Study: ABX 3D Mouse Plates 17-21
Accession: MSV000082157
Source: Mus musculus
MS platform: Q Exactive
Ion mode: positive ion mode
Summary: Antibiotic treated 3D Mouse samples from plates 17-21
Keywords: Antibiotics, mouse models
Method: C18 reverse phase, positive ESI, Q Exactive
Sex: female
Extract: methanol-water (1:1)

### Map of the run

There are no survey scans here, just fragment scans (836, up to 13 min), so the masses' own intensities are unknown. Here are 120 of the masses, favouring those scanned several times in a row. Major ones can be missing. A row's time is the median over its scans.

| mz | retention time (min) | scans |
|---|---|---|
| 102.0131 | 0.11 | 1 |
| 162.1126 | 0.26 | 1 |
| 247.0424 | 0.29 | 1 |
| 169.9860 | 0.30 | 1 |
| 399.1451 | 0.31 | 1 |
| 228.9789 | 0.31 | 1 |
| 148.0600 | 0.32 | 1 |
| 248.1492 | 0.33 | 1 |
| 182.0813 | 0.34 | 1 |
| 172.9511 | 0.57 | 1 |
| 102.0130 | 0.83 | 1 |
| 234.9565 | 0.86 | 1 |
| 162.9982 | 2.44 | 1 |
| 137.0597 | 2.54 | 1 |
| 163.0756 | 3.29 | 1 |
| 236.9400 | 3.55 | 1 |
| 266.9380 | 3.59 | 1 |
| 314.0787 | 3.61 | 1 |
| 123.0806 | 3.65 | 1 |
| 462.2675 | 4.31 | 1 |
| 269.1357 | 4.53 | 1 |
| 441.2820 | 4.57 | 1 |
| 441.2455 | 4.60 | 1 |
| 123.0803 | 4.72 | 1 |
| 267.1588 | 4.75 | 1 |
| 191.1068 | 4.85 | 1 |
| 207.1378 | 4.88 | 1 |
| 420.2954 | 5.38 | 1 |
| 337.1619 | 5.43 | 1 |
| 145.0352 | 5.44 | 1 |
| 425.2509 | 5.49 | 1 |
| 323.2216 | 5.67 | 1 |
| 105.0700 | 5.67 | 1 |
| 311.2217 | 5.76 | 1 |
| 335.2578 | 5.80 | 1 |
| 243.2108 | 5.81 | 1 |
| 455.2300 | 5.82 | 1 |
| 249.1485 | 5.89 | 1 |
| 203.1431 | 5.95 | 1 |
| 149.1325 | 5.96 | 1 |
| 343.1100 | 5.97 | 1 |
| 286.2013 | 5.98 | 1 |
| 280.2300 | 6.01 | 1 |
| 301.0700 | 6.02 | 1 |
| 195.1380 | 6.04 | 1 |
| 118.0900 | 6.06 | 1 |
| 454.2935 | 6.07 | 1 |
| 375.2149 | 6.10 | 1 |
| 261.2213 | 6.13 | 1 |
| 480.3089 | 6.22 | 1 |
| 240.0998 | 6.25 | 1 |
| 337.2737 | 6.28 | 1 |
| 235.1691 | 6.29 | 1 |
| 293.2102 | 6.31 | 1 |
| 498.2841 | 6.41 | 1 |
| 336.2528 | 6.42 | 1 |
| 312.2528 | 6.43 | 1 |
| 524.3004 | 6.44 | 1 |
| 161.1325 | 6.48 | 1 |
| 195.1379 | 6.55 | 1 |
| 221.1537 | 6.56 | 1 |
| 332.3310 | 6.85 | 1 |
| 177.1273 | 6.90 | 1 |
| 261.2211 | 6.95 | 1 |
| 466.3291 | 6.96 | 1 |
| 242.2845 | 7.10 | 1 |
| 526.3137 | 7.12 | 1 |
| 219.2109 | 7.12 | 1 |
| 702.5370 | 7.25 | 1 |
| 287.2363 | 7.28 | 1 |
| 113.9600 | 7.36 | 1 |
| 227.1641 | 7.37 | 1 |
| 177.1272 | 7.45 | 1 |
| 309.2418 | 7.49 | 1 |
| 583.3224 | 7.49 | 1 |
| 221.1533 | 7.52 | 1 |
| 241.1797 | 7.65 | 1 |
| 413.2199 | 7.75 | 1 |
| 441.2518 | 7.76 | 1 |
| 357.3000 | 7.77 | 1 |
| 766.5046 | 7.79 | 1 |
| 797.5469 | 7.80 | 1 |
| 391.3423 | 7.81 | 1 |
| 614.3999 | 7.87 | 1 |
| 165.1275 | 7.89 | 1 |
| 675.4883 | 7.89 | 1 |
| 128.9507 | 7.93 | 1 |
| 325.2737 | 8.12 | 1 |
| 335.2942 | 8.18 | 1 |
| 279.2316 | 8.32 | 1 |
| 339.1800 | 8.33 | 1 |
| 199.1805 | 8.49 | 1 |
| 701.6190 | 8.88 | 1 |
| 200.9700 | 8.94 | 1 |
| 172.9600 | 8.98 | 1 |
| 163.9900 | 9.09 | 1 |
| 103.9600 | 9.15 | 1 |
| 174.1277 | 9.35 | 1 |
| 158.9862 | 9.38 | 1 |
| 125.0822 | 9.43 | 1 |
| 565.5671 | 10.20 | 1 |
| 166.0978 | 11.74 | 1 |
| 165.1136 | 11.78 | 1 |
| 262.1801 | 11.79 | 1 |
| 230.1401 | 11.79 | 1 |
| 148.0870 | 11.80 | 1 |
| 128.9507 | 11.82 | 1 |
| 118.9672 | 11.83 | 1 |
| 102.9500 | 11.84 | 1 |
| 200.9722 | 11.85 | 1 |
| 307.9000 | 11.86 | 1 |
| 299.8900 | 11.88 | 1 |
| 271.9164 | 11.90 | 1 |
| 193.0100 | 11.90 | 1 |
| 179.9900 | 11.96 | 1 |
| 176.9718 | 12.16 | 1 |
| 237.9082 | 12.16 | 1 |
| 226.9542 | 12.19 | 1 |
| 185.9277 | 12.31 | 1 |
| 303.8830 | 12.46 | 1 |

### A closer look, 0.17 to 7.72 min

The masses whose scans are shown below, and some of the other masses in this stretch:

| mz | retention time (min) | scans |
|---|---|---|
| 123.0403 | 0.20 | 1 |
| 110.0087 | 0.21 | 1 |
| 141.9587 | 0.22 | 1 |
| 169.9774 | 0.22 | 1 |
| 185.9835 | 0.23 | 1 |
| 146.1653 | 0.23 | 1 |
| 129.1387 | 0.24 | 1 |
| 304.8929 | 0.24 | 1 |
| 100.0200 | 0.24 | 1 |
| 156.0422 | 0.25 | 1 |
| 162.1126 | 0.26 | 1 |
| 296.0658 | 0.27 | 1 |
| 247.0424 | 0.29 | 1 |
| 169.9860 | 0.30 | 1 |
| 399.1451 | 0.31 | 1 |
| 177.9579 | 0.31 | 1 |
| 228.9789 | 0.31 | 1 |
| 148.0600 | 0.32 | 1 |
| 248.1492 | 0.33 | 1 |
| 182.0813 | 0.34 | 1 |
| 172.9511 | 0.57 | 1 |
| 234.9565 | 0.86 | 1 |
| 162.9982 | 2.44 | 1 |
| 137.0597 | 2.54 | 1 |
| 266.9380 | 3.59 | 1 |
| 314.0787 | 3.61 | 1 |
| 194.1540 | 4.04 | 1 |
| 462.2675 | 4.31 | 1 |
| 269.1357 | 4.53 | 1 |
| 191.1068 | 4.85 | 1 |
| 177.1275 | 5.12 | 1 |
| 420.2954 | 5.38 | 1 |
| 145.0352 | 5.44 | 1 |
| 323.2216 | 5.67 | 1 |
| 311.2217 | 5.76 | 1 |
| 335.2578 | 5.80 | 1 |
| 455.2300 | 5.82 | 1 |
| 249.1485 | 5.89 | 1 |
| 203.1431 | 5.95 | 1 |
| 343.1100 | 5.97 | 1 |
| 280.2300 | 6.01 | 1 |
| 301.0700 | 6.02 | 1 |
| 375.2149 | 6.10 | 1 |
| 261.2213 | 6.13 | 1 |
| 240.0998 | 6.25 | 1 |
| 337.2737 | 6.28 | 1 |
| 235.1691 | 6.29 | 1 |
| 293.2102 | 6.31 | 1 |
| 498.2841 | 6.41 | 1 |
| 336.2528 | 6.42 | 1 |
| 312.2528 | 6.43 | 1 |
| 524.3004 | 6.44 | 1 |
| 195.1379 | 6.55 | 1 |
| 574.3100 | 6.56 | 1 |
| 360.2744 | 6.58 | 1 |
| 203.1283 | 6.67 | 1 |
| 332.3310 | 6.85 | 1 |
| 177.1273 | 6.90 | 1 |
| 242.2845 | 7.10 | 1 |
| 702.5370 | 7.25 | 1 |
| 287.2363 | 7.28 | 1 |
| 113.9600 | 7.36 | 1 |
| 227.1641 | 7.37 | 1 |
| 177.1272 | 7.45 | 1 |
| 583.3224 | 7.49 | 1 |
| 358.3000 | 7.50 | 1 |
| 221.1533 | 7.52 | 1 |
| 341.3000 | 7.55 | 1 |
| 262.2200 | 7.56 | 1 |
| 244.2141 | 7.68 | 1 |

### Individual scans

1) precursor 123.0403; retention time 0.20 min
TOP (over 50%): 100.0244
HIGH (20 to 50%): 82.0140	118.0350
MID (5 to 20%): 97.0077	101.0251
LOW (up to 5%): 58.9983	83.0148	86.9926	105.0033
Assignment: Reads as magnesium adduct ion (MgC4H7N2O+). Confidence 0.89.

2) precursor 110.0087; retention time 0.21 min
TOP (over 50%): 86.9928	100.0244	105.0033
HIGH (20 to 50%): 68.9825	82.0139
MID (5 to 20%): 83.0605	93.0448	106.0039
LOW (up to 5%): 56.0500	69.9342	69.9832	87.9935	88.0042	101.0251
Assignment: Reads as magnesium adduct ion (MgC3H4NO2+). Confidence 0.96.

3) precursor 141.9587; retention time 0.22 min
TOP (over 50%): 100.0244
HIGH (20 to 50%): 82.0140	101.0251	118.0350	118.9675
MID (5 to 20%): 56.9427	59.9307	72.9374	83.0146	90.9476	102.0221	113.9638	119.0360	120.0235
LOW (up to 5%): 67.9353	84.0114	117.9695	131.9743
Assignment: Likely inorganic or metal-containing ion. This scan alone may not settle the call. Confidence 0.78.

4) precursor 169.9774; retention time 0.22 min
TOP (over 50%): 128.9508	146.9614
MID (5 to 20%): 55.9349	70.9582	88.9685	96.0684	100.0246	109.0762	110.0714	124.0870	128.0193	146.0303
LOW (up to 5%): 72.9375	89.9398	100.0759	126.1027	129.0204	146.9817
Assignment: Likely inorganic or metal-containing ion. Confidence 0.80.

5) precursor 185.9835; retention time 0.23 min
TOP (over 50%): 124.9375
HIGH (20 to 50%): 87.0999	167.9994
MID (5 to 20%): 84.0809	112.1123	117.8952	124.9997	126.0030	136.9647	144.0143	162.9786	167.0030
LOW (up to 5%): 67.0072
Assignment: Likely inorganic or metal-containing ion. This scan alone may not settle the call. Confidence 0.78.

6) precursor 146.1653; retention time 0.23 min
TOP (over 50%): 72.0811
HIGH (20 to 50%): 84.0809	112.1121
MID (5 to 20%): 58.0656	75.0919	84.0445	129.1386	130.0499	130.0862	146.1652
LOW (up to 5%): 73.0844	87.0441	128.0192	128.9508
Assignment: Level 2: spermidine | C7H19N3 | [M+H]+ | NCCCCNCCCN

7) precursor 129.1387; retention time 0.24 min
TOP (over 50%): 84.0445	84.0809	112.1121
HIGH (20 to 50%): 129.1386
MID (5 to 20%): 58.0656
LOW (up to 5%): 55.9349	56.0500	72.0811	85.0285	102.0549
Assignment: Elutes with scan 6, and the two masses fit one molecule, C7H19N3, as [M+H]+ there and [M+H-NH3]+ here. That would make the ion C7H17N2+.
Structure candidates for C7H16N2 [M+H]+, most likely first:
- 3-pyrrolidin-1-ylpropan-1-amine, NCCCN1CCCC1, p=28%
- 3-(butylideneamino)propan-1-amine, CCCC=NCCCN, p=4%
- not listed, p=68%

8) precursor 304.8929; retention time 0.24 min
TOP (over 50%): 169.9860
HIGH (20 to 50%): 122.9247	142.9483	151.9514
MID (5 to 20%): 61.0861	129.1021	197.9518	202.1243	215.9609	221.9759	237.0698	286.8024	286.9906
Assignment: Likely inorganic or metal-containing ion. Confidence 0.80.

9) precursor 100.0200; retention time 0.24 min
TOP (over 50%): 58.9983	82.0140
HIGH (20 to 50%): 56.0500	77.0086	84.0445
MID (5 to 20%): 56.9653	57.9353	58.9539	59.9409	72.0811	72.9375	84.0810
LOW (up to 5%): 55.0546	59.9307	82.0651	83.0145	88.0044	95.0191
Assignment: Formula: undetermined. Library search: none.

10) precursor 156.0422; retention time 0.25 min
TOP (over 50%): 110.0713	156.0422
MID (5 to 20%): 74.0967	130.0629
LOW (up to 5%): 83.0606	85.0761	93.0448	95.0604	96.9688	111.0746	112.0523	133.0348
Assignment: Likely inorganic or metal-containing ion. This scan alone may not settle the call. Confidence 0.78.

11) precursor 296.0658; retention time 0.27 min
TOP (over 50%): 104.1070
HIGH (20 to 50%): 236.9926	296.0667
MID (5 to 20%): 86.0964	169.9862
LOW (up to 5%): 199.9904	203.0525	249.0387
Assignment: Mass differences fit C3H9N to 236.9926. [M+K]+ of C8H20NO6P, probably Glycero-3-phosphocholine, C[N+](C)(C)CCOP(=O)([O-])OCC(O)CO. Confidence 0.82. Class: Glycerophospholipids.
Structure candidates for C8H20NO6P [M+K]+, most likely first:
- Glycero-3-phosphocholine, C[N+](C)(C)CCOP(=O)([O-])OCC(O)CO, p=82%
- not listed, p=18%

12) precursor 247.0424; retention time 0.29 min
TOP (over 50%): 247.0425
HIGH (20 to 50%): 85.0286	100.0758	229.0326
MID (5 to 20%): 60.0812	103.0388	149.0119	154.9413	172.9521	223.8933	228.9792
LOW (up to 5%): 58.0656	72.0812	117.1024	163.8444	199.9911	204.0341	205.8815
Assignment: Mass differences fit H2O to 229.0326. Ion formula C7H12NaO8+; adduct and structure open. This scan alone may not settle the call.

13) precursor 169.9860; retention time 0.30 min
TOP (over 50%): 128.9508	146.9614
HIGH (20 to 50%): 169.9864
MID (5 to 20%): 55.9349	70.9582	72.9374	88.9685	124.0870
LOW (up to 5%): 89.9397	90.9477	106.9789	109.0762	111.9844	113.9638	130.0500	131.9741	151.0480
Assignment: Likely inorganic or metal-containing ion. Confidence 0.80.

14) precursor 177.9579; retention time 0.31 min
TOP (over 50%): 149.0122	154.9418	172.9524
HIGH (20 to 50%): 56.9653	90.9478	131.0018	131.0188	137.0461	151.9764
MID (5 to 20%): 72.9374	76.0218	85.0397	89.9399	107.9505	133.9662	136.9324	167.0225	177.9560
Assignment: Likely inorganic or metal-containing ion. Confidence 0.80.

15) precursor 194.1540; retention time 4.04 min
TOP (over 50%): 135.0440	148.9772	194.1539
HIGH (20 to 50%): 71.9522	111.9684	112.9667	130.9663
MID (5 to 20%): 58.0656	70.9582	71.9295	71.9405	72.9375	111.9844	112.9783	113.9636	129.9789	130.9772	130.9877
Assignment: Ion formula probably C12H20NO+. This ion alone may not settle the call. Much of the strong signal is not assigned to this ion.

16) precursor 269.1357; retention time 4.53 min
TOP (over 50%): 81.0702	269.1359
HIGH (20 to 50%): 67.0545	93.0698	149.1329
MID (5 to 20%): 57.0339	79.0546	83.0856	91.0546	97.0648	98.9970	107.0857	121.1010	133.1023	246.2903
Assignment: Low-mass fragments fit 107.0857 C8H11+, 93.0698 C7H9+, 83.0856 C6H11+, 81.0702 C6H9+, 67.0545 C5H7+. Formula candidates: C18H21S+ 0.61; C12H22NaO5+ 0.17. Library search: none.

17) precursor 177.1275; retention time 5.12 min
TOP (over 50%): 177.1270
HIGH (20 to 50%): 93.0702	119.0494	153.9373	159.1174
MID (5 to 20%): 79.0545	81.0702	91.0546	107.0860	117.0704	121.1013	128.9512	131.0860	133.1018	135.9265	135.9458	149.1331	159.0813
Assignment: Mass differences fit H2O to 159.1174, CO to 149.1331, C2H6O to 131.0860. Ion formula C12H17O+; adduct and structure open. Confidence 1.00.

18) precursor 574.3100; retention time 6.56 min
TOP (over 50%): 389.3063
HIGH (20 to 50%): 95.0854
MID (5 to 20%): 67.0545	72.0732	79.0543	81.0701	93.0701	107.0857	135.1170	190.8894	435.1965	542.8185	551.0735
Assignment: A weak lead: PE 21:1;O, C26H50NO9P, [M+Na]+. This ion alone may not settle the call. Confidence 0.75.

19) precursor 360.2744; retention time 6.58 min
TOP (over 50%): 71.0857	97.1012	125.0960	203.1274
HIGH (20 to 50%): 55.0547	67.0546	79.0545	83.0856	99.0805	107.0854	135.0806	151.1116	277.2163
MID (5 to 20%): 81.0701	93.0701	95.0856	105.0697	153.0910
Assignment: Ion C19H38NO5+, likely [M+NH4]+ of C19H34O5; structure open. Confidence 0.89.
Structure candidates for C19H34O5 [M+NH4]+, most likely first:
- 10-nonanoyloxy-10-oxodecanoic acid, CCCCCCCCC(=O)OC(=O)CCCCCCCCC(=O)O, p=8%
- 9-decanoyloxy-9-oxononanoic acid, CCCCCCCCCC(=O)OC(=O)CCCCCCCC(=O)O, p=4%
- not listed, p=88%

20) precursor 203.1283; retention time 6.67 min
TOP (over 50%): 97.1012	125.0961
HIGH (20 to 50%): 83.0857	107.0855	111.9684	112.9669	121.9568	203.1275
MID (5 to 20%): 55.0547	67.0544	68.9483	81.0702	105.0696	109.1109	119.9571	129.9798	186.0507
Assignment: Assigned ions: 125.0961 C8H13O+, 107.0855 C8H11+, 97.1012 C7H13+. Tentatively COC(=O)CCCCCCCC(=O)O (C10H18O4, [M+H]+). Confidence 0.56.
Structure candidates for C10H18O4 [M+H]+, most likely first:
- COC(=O)CCCCCCCC(=O)O, p=56%
- Sebacic acid, O=C(O)CCCCCCCCC(=O)O, p=16%
- not listed, p=28%

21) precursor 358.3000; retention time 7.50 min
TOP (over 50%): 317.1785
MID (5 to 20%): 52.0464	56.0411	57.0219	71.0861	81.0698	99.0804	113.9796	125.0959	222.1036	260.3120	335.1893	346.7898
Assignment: Low-mass fragments fit 125.0959 C8H13O+, 99.0804 C6H11O+, 81.0698 C6H9+, 71.0861 C5H11+. Formula: undetermined. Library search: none.

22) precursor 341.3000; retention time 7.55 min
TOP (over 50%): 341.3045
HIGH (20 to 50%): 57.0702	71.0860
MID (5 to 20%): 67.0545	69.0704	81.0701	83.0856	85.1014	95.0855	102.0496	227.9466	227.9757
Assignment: Low-mass fragments fit 85.1014 C6H13+, 83.0856 C6H11+, 81.0701 C6H9+, 71.0860 C5H11+, 57.0702 C4H9+. Formula: undetermined. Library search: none.

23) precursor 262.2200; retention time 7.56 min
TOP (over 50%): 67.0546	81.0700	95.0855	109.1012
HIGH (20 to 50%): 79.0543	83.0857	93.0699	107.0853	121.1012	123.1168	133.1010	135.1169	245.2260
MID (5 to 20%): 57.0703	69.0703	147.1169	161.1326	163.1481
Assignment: Low-mass fragments fit 57.0703 C4H9+. Formula candidates: C14H32NOS+ 0.27. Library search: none.

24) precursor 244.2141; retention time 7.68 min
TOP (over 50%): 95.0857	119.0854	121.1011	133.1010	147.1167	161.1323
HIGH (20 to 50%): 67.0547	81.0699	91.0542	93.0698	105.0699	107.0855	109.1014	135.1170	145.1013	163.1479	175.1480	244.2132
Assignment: Formula: undetermined. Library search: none.

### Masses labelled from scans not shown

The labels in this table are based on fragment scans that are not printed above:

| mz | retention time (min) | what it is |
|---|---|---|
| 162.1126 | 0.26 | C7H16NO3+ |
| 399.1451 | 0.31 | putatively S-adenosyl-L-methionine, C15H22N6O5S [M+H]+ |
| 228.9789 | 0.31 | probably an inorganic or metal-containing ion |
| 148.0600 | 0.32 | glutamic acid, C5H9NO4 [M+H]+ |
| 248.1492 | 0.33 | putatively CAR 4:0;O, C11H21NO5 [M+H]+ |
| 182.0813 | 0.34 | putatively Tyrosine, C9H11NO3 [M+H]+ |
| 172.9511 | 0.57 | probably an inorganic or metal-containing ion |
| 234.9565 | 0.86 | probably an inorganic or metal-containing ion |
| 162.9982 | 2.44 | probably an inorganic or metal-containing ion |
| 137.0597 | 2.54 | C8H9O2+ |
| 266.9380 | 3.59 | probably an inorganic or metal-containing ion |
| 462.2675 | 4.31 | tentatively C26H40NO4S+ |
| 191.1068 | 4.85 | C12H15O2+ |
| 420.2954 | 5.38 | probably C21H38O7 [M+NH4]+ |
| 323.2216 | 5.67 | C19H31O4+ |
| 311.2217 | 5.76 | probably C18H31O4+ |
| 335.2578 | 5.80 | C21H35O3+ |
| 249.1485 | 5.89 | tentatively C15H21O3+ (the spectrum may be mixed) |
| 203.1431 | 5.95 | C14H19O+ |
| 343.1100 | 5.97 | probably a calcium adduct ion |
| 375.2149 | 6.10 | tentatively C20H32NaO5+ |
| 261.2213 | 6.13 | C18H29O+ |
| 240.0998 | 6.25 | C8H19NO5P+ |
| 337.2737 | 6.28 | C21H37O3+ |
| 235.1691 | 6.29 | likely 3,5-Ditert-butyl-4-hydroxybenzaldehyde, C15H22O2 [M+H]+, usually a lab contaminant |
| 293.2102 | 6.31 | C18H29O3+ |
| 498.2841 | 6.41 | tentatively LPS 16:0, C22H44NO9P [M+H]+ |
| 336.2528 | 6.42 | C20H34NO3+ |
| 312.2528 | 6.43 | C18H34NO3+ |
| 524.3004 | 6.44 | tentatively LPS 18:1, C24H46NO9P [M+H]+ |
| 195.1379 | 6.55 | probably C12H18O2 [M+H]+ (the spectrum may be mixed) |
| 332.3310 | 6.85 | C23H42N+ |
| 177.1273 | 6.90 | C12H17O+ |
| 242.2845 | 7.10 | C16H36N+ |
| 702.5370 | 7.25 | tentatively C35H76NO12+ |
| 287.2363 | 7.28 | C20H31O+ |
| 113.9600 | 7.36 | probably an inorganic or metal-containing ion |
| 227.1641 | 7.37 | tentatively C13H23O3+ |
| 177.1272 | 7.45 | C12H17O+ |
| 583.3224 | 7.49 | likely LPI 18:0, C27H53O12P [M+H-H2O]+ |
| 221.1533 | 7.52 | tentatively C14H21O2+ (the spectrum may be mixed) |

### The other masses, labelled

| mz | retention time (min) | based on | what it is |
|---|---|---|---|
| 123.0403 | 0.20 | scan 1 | probably a magnesium adduct ion |
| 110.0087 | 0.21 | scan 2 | probably a magnesium adduct ion |
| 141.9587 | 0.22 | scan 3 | probably an inorganic or metal-containing ion |
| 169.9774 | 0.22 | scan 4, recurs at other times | probably an inorganic or metal-containing ion (perhaps background, or a peak's tail) |
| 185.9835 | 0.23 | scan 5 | probably an inorganic or metal-containing ion |
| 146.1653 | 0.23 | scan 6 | putatively spermidine, C7H19N3 [M+H]+ |
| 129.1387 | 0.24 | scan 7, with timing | probably [M+H-NH3]+ of the molecule that gives 146.1653 (putatively spermidine) |
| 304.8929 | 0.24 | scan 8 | probably an inorganic or metal-containing ion |
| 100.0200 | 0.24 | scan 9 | unknown |
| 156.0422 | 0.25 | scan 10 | probably an inorganic or metal-containing ion |
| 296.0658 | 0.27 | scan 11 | likely Glycero-3-phosphocholine, C8H20NO6P [M+K]+ |
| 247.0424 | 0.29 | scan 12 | probably C7H12NaO8+ |
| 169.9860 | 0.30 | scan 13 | probably an inorganic or metal-containing ion |
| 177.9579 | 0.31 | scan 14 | probably an inorganic or metal-containing ion |
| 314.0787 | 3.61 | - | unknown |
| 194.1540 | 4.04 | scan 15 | tentatively C12H20NO+ (the spectrum may be mixed) |
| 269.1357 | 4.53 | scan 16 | unknown |
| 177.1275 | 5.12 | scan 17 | C12H17O+ |
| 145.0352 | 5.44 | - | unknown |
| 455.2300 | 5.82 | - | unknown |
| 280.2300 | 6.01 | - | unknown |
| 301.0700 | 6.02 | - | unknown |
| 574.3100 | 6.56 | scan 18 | tentatively PE 21:1;O, C26H50NO9P [M+Na]+ |
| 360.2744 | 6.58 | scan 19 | probably C19H34O5 [M+NH4]+ |
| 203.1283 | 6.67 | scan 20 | tentatively COC(=O)CCCCCCCC(=O)O, C10H18O4 [M+H]+ |
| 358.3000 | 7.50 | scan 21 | unknown |
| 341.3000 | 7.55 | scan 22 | unknown |
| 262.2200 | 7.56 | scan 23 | unknown |
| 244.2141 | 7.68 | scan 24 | unknown |

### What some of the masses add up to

- At 0.23 min, 2 masses probably come from one molecule, putatively spermidine (C7H19N3): 146.1653 [M+H]+ and 129.1387 [M+H-NH3]+.